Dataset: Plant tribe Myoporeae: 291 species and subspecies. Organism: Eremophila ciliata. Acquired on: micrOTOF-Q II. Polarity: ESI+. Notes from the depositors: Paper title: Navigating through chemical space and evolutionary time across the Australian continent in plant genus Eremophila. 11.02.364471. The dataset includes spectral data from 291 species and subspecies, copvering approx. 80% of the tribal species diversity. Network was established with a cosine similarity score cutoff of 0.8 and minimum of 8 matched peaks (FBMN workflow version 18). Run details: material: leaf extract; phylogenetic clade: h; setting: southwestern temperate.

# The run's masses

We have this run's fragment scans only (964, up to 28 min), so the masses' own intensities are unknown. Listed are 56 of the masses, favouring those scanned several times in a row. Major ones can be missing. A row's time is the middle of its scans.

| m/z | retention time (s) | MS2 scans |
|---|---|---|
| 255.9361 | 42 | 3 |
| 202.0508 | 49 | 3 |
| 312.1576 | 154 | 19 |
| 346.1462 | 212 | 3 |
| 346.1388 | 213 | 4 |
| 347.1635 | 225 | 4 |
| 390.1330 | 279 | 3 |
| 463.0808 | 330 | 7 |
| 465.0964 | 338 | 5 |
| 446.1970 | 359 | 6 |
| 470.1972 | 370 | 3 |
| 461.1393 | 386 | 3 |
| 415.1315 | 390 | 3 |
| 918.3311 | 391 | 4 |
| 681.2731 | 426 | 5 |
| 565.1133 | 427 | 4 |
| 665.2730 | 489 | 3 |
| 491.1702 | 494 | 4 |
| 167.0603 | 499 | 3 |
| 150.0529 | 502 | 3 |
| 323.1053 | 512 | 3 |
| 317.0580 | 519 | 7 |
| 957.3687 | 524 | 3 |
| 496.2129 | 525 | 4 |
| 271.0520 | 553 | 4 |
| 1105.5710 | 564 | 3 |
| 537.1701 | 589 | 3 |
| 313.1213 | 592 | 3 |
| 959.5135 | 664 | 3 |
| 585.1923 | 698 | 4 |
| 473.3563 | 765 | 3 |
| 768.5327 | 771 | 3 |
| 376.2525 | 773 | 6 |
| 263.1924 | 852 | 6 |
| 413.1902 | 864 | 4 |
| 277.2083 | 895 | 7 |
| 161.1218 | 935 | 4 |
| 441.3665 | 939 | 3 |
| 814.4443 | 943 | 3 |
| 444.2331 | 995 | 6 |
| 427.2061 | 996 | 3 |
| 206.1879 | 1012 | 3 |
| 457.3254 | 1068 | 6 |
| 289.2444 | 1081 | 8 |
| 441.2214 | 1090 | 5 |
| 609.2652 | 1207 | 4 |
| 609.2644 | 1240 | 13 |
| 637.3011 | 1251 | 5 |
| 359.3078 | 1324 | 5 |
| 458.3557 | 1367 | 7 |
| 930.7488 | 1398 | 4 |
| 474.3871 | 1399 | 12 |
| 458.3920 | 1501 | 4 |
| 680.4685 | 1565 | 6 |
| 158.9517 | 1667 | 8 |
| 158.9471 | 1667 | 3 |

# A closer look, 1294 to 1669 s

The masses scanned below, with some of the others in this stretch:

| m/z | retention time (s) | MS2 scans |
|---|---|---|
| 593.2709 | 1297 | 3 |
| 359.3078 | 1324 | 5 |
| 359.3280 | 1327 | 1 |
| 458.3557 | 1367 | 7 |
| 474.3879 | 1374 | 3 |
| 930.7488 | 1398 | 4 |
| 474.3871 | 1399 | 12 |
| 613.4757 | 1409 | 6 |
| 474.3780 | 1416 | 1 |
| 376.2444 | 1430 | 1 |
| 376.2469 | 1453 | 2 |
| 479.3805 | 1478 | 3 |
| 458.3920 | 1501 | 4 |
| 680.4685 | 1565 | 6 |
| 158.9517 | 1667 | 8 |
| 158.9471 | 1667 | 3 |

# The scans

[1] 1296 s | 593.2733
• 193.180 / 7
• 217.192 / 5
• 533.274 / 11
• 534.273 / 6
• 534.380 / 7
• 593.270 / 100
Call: Tentative composition C32H42NaO9+. This scan alone may not settle the call.

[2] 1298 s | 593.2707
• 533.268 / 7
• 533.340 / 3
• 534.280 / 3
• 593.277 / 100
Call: Tentative composition C32H42NaO9+. This scan alone may not settle the call.

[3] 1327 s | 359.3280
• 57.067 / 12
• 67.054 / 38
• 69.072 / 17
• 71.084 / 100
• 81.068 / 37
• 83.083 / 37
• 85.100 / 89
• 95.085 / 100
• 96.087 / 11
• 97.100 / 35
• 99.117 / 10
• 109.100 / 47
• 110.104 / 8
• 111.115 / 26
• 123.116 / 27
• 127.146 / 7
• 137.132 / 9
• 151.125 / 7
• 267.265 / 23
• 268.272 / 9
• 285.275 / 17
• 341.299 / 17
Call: Tentative composition C25H43O+.
Peak assignments: 267.265 C18H35O+ (loss of C7H8); 137.132 C10H17+; 123.116 C9H15+; 109.100 C8H13+; 99.117 C7H15+; 97.100 C7H13+; 95.085 C7H11+; 85.100 C6H13+; 81.068 C6H9+; 71.084 C5H11+; 67.054 C5H7+
Candidates for C25H42O [M+H]+, with the chance of each: 1-phenylnonadecan-1-one, CCCCCCCCCCCCCCCCCCC(=O)c1ccccc1 0.42; not listed 0.58

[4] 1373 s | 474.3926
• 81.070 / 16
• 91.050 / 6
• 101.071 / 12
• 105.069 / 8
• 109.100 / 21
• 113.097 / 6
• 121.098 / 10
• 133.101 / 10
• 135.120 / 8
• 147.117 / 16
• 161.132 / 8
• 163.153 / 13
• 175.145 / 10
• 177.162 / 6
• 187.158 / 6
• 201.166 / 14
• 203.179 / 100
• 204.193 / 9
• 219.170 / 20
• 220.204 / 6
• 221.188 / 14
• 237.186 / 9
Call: Ion formula C30H52NO3+; adduct and structure open.
Peak assignments: 237.186 C15H25O2+; 221.188 C15H25O+; 220.204 C15H26N+; 203.179 C15H23+; 177.162 C13H21+; 161.132 C12H17+; 147.117 C11H15+; 133.101 C10H13+; 113.097 C7H13O+; 109.100 C8H13+; 105.069 C8H9+; 81.070 C6H9+
Candidates for C30H48O3 [M+NH4]+, with the chance of each: Betulinic Acid, C=C(C)C1CCC2(C(=O)O)CCC3(C)C(CCC4C5(C)CCC(O)C(C)(C)C5CCC43C)C12 0.13; Oleanolic acid, CC1(C)CCC2(C(=O)O)CCC3(C)C(=CCC4C5(C)CCC(O)C(C)(C)C5CCC43C)C2C1 0.05; not listed 0.82

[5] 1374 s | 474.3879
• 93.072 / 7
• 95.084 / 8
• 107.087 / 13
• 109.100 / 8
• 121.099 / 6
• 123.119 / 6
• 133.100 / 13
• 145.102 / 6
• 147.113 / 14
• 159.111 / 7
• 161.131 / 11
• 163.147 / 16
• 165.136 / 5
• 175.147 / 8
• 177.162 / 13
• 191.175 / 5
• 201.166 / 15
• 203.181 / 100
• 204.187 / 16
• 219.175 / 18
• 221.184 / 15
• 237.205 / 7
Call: Ion formula C30H52NO3+; adduct and structure open. This scan alone may not settle the call.
Peak assignments: 219.175 C15H23O+; 203.181 C15H23+; 177.162 C13H21+; 175.147 C13H19+; 163.147 C12H19+; 161.131 C12H17+; 145.102 C11H13+; 133.100 C10H13+; 121.099 C9H13+; 109.100 C8H13+; 107.087 C8H11+; 95.084 C7H11+
Candidates for C30H48O3 [M+NH4]+, with the chance of each: Betulinic Acid, C=C(C)C1CCC2(C(=O)O)CCC3(C)C(CCC4C5(C)CCC(O)C(C)(C)C5CCC43C)C12 0.11; Oleanolic acid, CC1(C)CCC2(C(=O)O)CCC3(C)C(=CCC4C5(C)CCC(O)C(C)(C)C5CCC43C)C2C1 0.04; not listed 0.85

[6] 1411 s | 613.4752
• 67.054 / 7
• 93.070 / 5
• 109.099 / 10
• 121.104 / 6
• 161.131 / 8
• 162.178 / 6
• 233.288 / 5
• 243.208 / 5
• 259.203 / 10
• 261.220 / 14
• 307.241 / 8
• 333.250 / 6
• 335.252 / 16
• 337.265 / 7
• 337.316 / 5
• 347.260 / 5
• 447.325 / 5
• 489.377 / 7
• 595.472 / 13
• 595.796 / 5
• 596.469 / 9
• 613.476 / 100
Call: Ion formula C39H65O5+; adduct and structure open. This scan alone may not settle the call.

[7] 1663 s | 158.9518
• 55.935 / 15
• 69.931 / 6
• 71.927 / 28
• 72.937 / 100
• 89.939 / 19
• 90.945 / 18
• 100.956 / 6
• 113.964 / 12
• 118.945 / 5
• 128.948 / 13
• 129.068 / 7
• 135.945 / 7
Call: Reads as inorganic or metal-containing ion.

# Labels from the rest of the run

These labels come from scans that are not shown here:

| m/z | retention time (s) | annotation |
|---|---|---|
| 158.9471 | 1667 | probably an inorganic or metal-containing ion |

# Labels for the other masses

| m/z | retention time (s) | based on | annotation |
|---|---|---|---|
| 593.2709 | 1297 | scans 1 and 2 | tentatively C32H42NaO9+ |
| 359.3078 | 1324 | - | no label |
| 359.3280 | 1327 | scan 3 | tentatively C25H43O+ |
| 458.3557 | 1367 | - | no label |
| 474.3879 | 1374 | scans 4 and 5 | C30H52NO3+ |
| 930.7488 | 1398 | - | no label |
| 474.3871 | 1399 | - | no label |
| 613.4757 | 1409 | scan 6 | probably C39H65O5+ |
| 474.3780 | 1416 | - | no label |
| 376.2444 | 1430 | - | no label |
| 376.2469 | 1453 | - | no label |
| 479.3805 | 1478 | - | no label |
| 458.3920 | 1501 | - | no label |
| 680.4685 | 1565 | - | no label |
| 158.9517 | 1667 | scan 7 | probably an inorganic or metal-containing ion |